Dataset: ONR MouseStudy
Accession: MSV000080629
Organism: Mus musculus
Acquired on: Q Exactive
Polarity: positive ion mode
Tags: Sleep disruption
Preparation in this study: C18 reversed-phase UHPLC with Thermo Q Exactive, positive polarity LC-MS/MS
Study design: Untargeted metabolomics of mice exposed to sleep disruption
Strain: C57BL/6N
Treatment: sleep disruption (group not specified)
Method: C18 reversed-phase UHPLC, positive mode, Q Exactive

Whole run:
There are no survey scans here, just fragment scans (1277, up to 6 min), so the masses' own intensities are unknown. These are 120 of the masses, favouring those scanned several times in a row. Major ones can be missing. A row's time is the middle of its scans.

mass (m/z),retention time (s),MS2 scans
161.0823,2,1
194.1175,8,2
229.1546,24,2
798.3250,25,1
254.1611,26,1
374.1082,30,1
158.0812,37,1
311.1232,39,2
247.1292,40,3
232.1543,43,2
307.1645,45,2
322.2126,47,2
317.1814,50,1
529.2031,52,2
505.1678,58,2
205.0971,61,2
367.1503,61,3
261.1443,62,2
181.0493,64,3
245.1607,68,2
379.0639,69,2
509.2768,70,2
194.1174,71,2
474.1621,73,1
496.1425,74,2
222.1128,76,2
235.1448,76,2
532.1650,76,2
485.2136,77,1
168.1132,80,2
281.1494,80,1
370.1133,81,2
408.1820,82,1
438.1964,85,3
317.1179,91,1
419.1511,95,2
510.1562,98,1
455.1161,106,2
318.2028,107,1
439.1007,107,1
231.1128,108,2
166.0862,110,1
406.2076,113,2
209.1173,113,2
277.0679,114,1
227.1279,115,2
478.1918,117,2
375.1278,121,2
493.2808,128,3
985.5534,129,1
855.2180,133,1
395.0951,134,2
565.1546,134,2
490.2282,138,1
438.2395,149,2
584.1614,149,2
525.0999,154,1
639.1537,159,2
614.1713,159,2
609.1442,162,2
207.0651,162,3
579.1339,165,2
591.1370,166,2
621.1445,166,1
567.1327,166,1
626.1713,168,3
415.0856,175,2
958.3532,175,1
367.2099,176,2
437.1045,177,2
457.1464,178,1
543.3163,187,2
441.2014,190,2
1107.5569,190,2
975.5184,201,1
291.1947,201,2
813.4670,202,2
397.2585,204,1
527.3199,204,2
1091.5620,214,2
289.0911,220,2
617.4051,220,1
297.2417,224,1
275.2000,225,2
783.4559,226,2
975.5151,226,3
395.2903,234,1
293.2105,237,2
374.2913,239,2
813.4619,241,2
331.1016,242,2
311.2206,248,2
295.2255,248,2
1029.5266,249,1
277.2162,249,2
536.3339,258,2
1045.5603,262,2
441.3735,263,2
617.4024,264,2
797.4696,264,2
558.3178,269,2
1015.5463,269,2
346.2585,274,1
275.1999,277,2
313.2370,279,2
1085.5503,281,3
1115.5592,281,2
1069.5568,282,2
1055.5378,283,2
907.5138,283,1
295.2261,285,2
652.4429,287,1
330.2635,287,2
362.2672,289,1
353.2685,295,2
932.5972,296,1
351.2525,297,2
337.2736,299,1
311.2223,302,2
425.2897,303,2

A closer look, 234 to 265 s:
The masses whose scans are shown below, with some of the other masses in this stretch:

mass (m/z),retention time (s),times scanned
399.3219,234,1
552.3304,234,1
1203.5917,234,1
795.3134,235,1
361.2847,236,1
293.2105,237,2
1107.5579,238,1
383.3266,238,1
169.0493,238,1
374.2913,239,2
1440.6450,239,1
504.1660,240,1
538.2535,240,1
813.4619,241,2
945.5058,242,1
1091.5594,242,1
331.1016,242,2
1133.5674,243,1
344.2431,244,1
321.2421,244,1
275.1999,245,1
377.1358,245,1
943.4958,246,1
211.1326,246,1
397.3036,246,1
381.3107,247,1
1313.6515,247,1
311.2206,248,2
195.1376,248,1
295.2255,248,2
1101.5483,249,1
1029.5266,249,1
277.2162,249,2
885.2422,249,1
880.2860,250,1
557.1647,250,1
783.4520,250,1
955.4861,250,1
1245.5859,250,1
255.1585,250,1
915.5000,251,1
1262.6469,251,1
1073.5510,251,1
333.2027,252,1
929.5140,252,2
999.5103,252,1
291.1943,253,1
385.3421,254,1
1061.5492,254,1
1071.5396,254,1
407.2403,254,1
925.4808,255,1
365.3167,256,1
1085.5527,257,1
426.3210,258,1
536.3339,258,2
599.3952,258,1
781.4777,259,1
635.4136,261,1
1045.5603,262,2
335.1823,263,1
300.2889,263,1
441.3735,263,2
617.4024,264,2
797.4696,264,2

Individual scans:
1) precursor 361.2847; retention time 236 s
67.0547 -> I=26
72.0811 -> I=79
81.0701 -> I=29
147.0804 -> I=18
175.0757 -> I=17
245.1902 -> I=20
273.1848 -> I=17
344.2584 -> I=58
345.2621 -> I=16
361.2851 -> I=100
Ion formula C22H37N2O2+; adduct and structure open. (p = 0.99).
Annotated peaks: 67.0547: C5H7+; 72.0811: C4H10N+; 81.0701: C6H9+; 147.0804: C10H11O+; 175.0757: C11H11O2+; 245.1902: C17H25O+; 273.1848: C18H25O2+; 344.2584: C22H34NO2+; 361.2851: precursor

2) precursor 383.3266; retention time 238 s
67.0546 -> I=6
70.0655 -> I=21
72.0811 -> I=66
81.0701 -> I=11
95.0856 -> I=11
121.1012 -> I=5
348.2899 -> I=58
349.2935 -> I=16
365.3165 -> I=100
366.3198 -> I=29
C22H43N2O3+; most likely C22H42N2O3 as [M+H]+. No structure assigned. (p = 0.97).
Annotated peaks: 67.0546: C5H7+; 70.0655: C4H8N+; 72.0811: C4H10N+; 81.0701: C6H9+; 95.0856: C7H11+; 121.1012: C9H13+; 348.2899: C22H38NO2+; 365.3165: C22H41N2O2+

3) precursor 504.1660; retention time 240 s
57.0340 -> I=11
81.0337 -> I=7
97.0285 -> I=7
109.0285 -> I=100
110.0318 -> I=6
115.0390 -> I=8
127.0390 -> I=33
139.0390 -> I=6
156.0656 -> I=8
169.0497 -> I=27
Small ions: 115.0390 C5H7O3+, 97.0285 C5H5O2+, 81.0337 C5H5O+, 57.0340 C3H5O+.

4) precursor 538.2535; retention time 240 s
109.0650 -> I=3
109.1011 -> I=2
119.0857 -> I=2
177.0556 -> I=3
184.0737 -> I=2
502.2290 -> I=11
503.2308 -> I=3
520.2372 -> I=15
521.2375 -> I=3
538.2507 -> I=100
Small ions: 119.0857 C9H11+, 109.1011 C8H13+, 109.0650 C7H9O+.

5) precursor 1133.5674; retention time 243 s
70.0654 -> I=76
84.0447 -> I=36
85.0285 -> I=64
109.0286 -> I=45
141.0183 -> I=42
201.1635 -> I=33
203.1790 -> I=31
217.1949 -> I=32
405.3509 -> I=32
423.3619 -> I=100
Small ions: 109.0286 C6H5O2+, 85.0285 C4H5O2+, 84.0447 C4H6NO+, 70.0654 C4H8N+. Commonly read as 84.0447 (glutamate or glutamine fragment), 70.0654 (proline immonium), though other structures fit.

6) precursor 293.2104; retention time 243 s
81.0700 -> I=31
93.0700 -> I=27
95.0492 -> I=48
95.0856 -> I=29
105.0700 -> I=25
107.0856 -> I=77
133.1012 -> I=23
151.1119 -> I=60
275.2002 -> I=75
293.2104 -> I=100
Ion formula C18H29O3+; adduct and structure open. (p = 1.00). Likely class: Fatty Acyls.
Annotated peaks: 81.0700: C6H9+; 93.0700: C7H9+; 95.0492: C6H7O+; 95.0856: C7H11+; 105.0700: C8H9+; 107.0856: C8H11+; 133.1012: C10H13+; 151.1119: C10H15O+; 275.2002: C18H27O2+; 293.2104: precursor

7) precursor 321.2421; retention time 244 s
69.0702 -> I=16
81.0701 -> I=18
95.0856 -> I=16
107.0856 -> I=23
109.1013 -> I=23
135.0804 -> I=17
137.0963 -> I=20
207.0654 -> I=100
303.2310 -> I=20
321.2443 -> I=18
C20H33O3+; most likely C20H32O3 as [M+H]+. No structure assigned. This scan alone may not settle the call. (p = 0.77).
Ranked candidates for C20H32O3 [M+H]+: CC1=CC(=O)CC2C1(C)CCC(C)C2(C)CCC(C)CC(=O)O 8%; CC1(O)CC23CCC4C(C)(C(=O)O)CCCC4(C)C2CCC1C3 7%; something else 85%
Annotated peaks: 69.0702: C5H9+; 81.0701: C6H9+; 95.0856: C7H11+; 107.0856: C8H11+; 109.1013: C8H13+; 135.0804: C9H11O+; 137.0963: C9H13O+; 303.2310: C20H31O2+; 321.2443: precursor

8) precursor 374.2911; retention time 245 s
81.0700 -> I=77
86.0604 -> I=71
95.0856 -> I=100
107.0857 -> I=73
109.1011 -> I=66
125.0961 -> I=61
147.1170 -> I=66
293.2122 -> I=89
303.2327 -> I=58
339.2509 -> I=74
Best ion formula, uncertain: C20H40NO5+. (p = 0.54).
Annotated peaks: 81.0700: C6H9+; 86.0604: C4H8NO+; 95.0856: C7H11+; 107.0857: C8H11+; 109.1011: C8H13+; 125.0961: C8H13O+; 147.1170: C11H15+; 293.2122: C18H29O3+; 303.2327: C20H31O2+

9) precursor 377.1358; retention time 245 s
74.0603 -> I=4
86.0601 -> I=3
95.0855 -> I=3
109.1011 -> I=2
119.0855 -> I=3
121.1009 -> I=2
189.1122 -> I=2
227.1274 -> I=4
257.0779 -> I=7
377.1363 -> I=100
Small ions: 121.1009 C9H13+, 119.0855 C9H11+, 109.1011 C8H13+, 95.0855 C7H11+, 86.0601 C4H8NO+, 74.0603 C3H8NO+.

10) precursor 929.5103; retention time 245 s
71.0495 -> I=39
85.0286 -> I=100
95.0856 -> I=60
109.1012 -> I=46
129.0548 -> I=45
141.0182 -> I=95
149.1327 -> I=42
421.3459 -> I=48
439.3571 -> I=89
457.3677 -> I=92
Small ions: 149.1327 C11H17+, 129.0548 C6H9O3+, 109.1012 C8H13+, 95.0856 C7H11+, 85.0286 C4H5O2+, 71.0495 C4H7O+.

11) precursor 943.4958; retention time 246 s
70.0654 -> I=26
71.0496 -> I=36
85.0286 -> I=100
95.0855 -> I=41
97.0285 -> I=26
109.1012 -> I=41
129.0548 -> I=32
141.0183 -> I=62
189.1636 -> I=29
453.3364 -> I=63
Small ions: 129.0548 C6H9O3+, 109.1012 C8H13+, 95.0855 C7H11+, 85.0286 C4H5O2+, 71.0496 C4H7O+, 70.0654 C4H8N+. Commonly read as 70.0654 (proline immonium), though other structures fit.

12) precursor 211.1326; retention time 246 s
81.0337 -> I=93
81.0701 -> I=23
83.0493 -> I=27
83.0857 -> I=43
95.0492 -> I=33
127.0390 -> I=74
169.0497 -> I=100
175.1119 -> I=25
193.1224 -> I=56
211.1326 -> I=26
Ion formula C12H19O3+; adduct and structure open. (p = 1.00).
Ranked candidates for C12H18O3 [M+H]+: 2-furan-octanoic acid, O=C(O)CCCCCCCc1ccco1 42%; something else 58%
Annotated peaks: 81.0337: C5H5O+; 81.0701: C6H9+; 83.0493: C5H7O+; 83.0857: C6H11+; 95.0492: C6H7O+; 127.0390: C6H7O3+; 175.1119: C12H15O+; 193.1224: C12H17O2+; 211.1326: precursor

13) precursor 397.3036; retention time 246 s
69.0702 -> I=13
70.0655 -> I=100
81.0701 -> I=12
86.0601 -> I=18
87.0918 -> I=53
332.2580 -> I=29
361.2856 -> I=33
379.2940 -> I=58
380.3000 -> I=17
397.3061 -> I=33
Best ion formula, uncertain: C22H41N2O4+. (p = 0.73).
Annotated peaks: 69.0702: C5H9+; 70.0655: C4H8N+; 81.0701: C6H9+; 86.0601: C4H8NO+; 87.0918: C4H11N2+; 332.2580: C21H34NO2+; 361.2856: C22H37N2O2+; 379.2940: C22H39N2O3+; 397.3061: precursor

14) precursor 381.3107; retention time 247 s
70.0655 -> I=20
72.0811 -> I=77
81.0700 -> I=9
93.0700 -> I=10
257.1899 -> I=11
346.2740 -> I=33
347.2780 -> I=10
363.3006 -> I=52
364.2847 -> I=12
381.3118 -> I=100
C22H41N2O3+; most likely C22H40N2O3 as [M+H]+. No structure assigned. (p = 0.87).
Ranked candidates for C22H40N2O3 [M+H]+: CCCCCC(O)C=CC1CCC(=O)C1CCCCC(=O)NCCCCN (in silico) 10%; something else 90%
Annotated peaks: 70.0655: C4H8N+; 72.0811: C4H10N+; 81.0700: C6H9+; 93.0700: C7H9+; 346.2740: C22H36NO2+; 363.3006: C22H39N2O2+; 364.2847: C22H38NO3+; 381.3118: precursor

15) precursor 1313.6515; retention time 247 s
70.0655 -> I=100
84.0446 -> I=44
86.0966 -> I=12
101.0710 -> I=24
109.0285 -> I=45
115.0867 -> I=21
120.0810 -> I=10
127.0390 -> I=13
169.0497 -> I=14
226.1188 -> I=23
Small ions: 120.0810 C8H10N+, 115.0867 C5H11N2O+, 101.0710 C4H9N2O+, 86.0966 C5H12N+, 84.0446 C4H6NO+, 70.0655 C4H8N+. Commonly read as 84.0446 (glutamate or glutamine fragment), 70.0655 (proline immonium), though other structures fit.

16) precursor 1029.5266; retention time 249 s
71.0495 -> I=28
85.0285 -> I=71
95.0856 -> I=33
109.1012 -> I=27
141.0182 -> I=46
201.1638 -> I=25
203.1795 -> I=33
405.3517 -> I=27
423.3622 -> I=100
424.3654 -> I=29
[M+H]+ of C51H80O21; probably Pisumsaponin I, CC1OC(OC2C(OC3C(OC4CCC5(C)C(CCC6(C)C5CC=C5C7CC(C)(C)CC(OC(=O)CC(=O)O)C7(C)CCC56C)C4(C)CO)OC(C(=O)O)C(O)C3O)OC(CO)C(O)C2O)C(O)C(O)C1O or a near isomer. (p = 0.74).
Ranked candidates for C51H80O21 [M+H]+: Pisumsaponin I, CC1OC(OC2C(OC3C(OC4CCC5(C)C(CCC6(C)C5CC=C5C7CC(C)(C)CC(OC(=O)CC(=O)O)C7(C)CCC56C)C4(C)CO)OC(C(=O)O)C(O)C3O)OC(CO)C(O)C2O)C(O)C(O)C1O 10%; something else 90%
Annotated peaks: 71.0495: C4H7O+; 85.0285: C4H5O2+; 95.0856: C7H11+; 109.1012: C8H13+; 141.0182: C6H5O4+; 201.1638: C15H21+; 203.1795: C15H23+; 405.3517: C30H45+; 423.3622: C30H47O+

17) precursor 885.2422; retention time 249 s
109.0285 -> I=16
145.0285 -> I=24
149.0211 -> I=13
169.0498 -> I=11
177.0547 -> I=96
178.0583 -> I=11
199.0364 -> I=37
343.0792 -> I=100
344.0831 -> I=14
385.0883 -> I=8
[M+Na]+ of C40H46O21; a weak lead is COc1cc(C=CC(=O)OCC2OC(COC(C)=O)(OC3OC(COC(C)=O)C(O)C(OC(C)=O)C3OC(C)=O)C(OC(=O)C=Cc3ccc(O)c(OC)c3)C2O)ccc1O or something close to it. (p = 0.53).
Annotated peaks: 109.0285: C6H5O2+; 145.0285: C9H5O2+; 149.0211: C6H6NaO3+; 169.0498: C8H9O4+; 177.0547: C10H9O3+; 199.0364: C10H8NaO3+; 343.0792: C16H16NaO7+; 385.0883: C18H18NaO8+

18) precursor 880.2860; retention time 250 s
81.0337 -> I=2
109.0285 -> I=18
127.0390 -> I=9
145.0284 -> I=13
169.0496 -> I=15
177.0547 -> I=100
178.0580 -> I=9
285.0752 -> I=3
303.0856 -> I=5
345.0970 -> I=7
Appears at about the same time as scan 17, and together they fit one molecule, C40H46O21, as [M+Na]+ there and [M+NH4]+ here. [M+NH4]+ of C40H46O21; a weak lead is COc1cc(C=CC(=O)OCC2OC(COC(C)=O)(OC3OC(COC(C)=O)C(O)C(OC(C)=O)C3OC(C)=O)C(OC(=O)C=Cc3ccc(O)c(OC)c3)C2O)ccc1O or something close to it. (p = 0.53). Likely class: Carboxylic acids and derivatives.
Annotated peaks: 109.0285: C6H5O2+; 127.0390: C6H7O3+; 145.0284: C9H5O2+; 169.0496: C8H9O4+; 177.0547: C10H9O3+; 303.0856: C16H15O6+; 345.0970: C18H17O7+

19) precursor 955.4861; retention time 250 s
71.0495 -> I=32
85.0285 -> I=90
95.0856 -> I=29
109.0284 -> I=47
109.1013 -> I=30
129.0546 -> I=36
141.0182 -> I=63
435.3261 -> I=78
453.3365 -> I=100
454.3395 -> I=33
Small ions: 109.1013 C8H13+, 95.0856 C7H11+, 85.0285 C4H5O2+, 71.0495 C4H7O+.

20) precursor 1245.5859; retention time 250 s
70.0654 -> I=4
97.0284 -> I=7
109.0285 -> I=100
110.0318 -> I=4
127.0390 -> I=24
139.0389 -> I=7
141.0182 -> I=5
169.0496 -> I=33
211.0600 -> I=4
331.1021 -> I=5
[M+H]+ of C60H92O27; a weak lead is Soyasaponin Ah, CC(=O)OCC1OC(OC2C(O)COC(OC3C(O)C(C)(C)CC4C5=CCC6C7(C)CCC(OC8OC(C(=O)O)C(O)C(O)C8OC8OCC(O)C(O)C8O)C(C)(CO)C7CCC6(C)C5(C)CCC43C)C2O)C(OC(C)=O)C(OC(C)=O)C1OC(C)=O or something close to it. (p = 0.51).
Annotated peaks: 97.0284: C5H5O2+; 109.0285: C6H5O2+; 127.0390: C6H7O3+; 139.0389: C7H7O3+; 141.0182: C6H5O4+; 169.0496: C8H9O4+; 211.0600: C10H11O5+; 331.1021: C14H19O9+

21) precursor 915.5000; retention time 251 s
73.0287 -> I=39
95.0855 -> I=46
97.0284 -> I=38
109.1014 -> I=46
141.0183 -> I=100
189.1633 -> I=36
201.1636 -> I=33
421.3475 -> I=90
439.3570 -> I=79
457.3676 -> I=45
Small ions: 109.1014 C8H13+, 95.0855 C7H11+, 73.0287 C3H5O2+.

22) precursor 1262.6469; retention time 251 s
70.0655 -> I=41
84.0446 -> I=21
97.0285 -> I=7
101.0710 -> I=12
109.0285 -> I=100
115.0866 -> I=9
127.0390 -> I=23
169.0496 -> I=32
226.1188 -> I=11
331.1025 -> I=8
Small ions: 115.0866 C5H11N2O+, 109.0285 C6H5O2+, 101.0710 C4H9N2O+, 97.0285 C5H5O2+, 84.0446 C4H6NO+, 70.0655 C4H8N+. Commonly read as 84.0446 (glutamate or glutamine fragment), 70.0655 (proline immonium), though other structures fit.

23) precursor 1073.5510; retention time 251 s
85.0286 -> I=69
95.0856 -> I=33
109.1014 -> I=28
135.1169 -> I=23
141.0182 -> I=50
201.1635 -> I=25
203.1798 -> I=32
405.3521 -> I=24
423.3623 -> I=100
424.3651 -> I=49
Small ions: 135.1169 C10H15+, 109.1014 C8H13+, 95.0856 C7H11+, 85.0286 C4H5O2+.

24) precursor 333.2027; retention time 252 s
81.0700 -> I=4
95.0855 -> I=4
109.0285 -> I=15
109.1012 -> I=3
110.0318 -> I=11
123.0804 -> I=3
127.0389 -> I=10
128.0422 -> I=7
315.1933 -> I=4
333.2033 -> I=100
C18H30NaO4+; most likely C18H30O4 as [M+Na]+. No structure assigned. This scan alone may not settle the call. (p = 0.72).
Annotated peaks: 81.0700: C6H9+; 95.0855: C7H11+; 109.0285: C6H5O2+; 109.1012: C8H13+; 123.0804: C8H11O+; 127.0389: C6H7O3+; 315.1933: C18H28NaO3+; 333.2033: precursor

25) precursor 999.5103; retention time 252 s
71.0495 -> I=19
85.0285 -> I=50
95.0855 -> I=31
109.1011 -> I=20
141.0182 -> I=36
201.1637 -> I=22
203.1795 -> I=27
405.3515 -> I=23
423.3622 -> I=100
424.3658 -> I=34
C50H79O20+; most likely C50H78O20 as [M+H]+. No structure assigned. (p = 0.87).
Annotated peaks: 71.0495: C4H7O+; 85.0285: C4H5O2+; 95.0855: C7H11+; 109.1011: C8H13+; 141.0182: C6H5O4+; 201.1637: C15H21+; 203.1795: C15H23+; 405.3515: C30H45+; 423.3622: C30H47O+

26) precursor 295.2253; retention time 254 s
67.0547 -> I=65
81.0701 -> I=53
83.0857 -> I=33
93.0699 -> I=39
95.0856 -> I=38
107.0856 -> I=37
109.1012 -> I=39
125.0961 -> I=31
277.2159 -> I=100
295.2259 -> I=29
C18H31O3+; most likely C18H30O3 as [M+H]+. No structure assigned. (p = 0.81). Likely class: Fatty Acyls.
Annotated peaks: 67.0547: C5H7+; 81.0701: C6H9+; 83.0857: C6H11+; 93.0699: C7H9+; 95.0856: C7H11+; 107.0856: C8H11+; 109.1012: C8H13+; 125.0961: C8H13O+; 277.2159: C18H29O2+; 295.2259: precursor

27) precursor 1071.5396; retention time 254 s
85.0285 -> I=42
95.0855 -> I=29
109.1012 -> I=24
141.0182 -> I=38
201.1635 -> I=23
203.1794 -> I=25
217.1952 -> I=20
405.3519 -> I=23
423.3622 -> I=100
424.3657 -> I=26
Small ions: 109.1012 C8H13+, 95.0855 C7H11+, 85.0285 C4H5O2+.

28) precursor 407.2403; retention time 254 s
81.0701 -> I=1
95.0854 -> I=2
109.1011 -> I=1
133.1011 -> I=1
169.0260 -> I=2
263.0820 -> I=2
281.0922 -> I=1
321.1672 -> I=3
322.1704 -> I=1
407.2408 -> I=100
C21H36NaO6+; most likely C21H36O6 as [M+Na]+. No structure assigned. (p = 0.80).
Annotated peaks: 81.0701: C6H9+; 95.0854: C7H11+; 109.1011: C8H13+; 133.1011: C10H13+; 321.1672: C16H26NaO5+; 407.2408: precursor

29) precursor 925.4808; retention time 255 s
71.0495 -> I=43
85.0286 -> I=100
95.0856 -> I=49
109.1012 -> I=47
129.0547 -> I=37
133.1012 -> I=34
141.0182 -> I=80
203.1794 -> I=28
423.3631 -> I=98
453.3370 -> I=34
Small ions: 133.1012 C10H13+, 109.1012 C8H13+, 95.0856 C7H11+, 85.0286 C4H5O2+, 71.0495 C4H7O+.

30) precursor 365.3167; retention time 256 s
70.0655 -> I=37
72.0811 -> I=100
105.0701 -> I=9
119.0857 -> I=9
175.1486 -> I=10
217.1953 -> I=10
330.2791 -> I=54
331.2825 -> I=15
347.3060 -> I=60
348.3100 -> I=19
A weak lead: FA 18:3;O amide of putrescine, C22H40N2O2, [M+H]+. (p = 0.81).
Annotated peaks: 70.0655: C4H8N+; 72.0811: C4H10N+; 105.0701: C8H9+; 119.0857: C9H11+; 175.1486: C13H19+; 217.1953: C16H25+; 330.2791: C22H36NO+; 347.3060: C22H39N2O+

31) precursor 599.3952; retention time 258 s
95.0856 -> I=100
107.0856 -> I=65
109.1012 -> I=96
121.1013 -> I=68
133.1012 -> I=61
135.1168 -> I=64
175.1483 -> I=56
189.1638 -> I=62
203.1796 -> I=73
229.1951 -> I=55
[M+H-2H2O]+ of C36H58O9; a weak lead is soyasapogenol B 3-O-beta-glucuronide, CC1(C)CC(O)C2(C)CCC3(C)C(=CCC4C5(C)CCC(OC6OC(C(=O)O)C(O)C(O)C6O)C(C)(CO)C5CCC43C)C2C1 or something close to it. (p = 0.51).
Ranked candidates for C36H58O9 [M+H-2H2O]+: soyasapogenol B 3-O-beta-glucuronide, CC1(C)CC(O)C2(C)CCC3(C)C(=CCC4C5(C)CCC(OC6OC(C(=O)O)C(O)C(O)C6O)C(C)(CO)C5CCC43C)C2C1 24%; something else 76%
Annotated peaks: 95.0856: C7H11+; 107.0856: C8H11+; 109.1012: C8H13+; 121.1013: C9H13+; 133.1012: C10H13+; 135.1168: C10H15+; 175.1483: C13H19+; 189.1638: C14H21+; 203.1796: C15H23+; 229.1951: C17H25+

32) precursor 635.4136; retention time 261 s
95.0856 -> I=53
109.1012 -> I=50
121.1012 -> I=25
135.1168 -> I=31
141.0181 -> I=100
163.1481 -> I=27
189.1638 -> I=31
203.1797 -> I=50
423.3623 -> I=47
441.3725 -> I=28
C36H59O9+; most likely C36H58O9 as [M+H]+. No structure assigned. (p = 0.89).
Ranked candidates for C36H58O9 [M+H]+: soyasapogenol B 3-O-beta-glucuronide, CC1(C)CC(O)C2(C)CCC3(C)C(=CCC4C5(C)CCC(OC6OC(C(=O)O)C(O)C(O)C6O)C(C)(CO)C5CCC43C)C2C1 17%; something else 83%
Annotated peaks: 95.0856: C7H11+; 109.1012: C8H13+; 121.1012: C9H13+; 135.1168: C10H15+; 141.0181: C6H5O4+; 163.1481: C12H19+; 189.1638: C14H21+; 203.1797: C15H23+; 423.3623: C30H47O+; 441.3725: C30H49O2+

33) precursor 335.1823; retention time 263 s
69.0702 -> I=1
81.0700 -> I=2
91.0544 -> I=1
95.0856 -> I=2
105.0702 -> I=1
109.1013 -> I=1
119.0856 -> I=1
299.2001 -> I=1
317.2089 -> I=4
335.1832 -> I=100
C17H28NaO5+; most likely C17H28O5 as [M+Na]+. No structure assigned. (p = 0.77).
Annotated peaks: 69.0702: C5H9+; 81.0700: C6H9+; 91.0544: C7H7+; 95.0856: C7H11+; 105.0702: C8H9+; 109.1013: C8H13+; 119.0856: C9H11+; 335.1832: precursor

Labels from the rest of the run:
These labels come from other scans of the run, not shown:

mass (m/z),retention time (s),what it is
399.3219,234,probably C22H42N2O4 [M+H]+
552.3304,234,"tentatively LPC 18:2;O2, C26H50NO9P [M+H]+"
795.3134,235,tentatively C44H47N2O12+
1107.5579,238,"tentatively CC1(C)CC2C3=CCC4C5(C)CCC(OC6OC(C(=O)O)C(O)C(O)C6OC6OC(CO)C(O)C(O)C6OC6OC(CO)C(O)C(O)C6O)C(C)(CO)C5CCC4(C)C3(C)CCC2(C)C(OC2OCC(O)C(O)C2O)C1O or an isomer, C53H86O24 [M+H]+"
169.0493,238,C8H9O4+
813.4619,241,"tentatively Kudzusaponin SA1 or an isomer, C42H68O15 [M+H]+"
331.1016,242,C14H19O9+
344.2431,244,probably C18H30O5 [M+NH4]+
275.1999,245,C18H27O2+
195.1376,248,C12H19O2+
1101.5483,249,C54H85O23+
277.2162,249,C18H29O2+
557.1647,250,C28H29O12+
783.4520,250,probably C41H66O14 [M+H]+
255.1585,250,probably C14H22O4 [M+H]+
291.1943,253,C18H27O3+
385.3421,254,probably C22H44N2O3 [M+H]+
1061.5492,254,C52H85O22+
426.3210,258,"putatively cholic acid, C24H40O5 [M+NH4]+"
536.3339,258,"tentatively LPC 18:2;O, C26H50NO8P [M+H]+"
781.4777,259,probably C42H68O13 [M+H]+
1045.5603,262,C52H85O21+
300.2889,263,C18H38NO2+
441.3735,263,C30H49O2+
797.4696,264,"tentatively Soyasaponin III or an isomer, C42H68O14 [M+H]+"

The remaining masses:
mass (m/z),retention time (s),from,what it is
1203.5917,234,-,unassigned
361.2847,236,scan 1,C22H37N2O2+
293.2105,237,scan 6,C18H29O3+
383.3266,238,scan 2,probably C22H42N2O3 [M+H]+
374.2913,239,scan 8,tentatively C20H40NO5+
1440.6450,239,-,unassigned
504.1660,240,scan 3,unassigned
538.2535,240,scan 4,unassigned
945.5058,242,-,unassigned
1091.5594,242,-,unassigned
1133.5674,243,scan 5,unassigned
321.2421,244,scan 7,probably C20H32O3 [M+H]+
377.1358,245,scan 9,unassigned
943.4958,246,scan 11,unassigned
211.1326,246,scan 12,C12H19O3+
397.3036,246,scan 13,tentatively C22H41N2O4+
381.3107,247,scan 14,probably C22H40N2O3 [M+H]+
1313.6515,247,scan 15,unassigned
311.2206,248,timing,probably [M+H]+ of the molecule that gives 333.2027 (C18H30O4)
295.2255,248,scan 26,probably C18H30O3 [M+H]+
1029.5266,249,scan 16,"likely Pisumsaponin I or an isomer, C51H80O21 [M+H]+"
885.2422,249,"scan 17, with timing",probably [M+Na]+ of the molecule that gives 880.2860 (C40H46O21)
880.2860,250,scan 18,"tentatively COc1cc(C=CC(=O)OCC2OC(COC(C)=O)(OC3OC(COC(C)=O)C(O)C(OC(C)=O)C3OC(C)=O)C(OC(=O)C=Cc3ccc(O)c(OC)c3)C2O)ccc1O or an isomer, C40H46O21 [M+NH4]+"
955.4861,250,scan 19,unassigned
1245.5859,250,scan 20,"tentatively Soyasaponin Ah or an isomer, C60H92O27 [M+H]+"
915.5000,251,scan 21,unassigned
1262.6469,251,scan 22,unassigned
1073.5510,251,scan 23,unassigned
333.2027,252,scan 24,probably C18H30O4 [M+Na]+
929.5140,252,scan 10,unassigned
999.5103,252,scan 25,probably C50H78O20 [M+H]+
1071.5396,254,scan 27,unassigned
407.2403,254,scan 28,probably C21H36O6 [M+Na]+
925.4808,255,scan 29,unassigned
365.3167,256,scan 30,"tentatively FA 18:3;O amide of putrescine, C22H40N2O2 [M+H]+"
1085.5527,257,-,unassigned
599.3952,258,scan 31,"tentatively soyasapogenol B 3-O-beta-glucuronide or an isomer, C36H58O9 [M+H-2H2O]+"
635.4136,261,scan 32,probably C36H58O9 [M+H]+
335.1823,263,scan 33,probably C17H28O5 [M+Na]+
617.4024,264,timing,probably [M+H-H2O]+ of the molecule that gives 635.4136 (C36H58O9)

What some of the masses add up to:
- At 250 s, 2 masses probably come from one molecule, tentatively COc1cc(C=CC(=O)OCC2OC(COC(C)=O)(OC3OC(COC(C)=O)C(O)C(OC(C)=O)C3OC(C)=O)C(OC(=O)C=Cc3ccc(O)c(OC)c3)C2O)ccc1O or an isomer (C40H46O21): 880.2860 [M+NH4]+ and 885.2422 [M+Na]+.
- At 252 s, 2 masses probably come from one molecule, C18H30O4: 333.2027 [M+Na]+ and 311.2206 [M+H]+.
- At 261 s, 2 masses probably come from one molecule, C36H58O9: 635.4136 [M+H]+ and 617.4024 [M+H-H2O]+.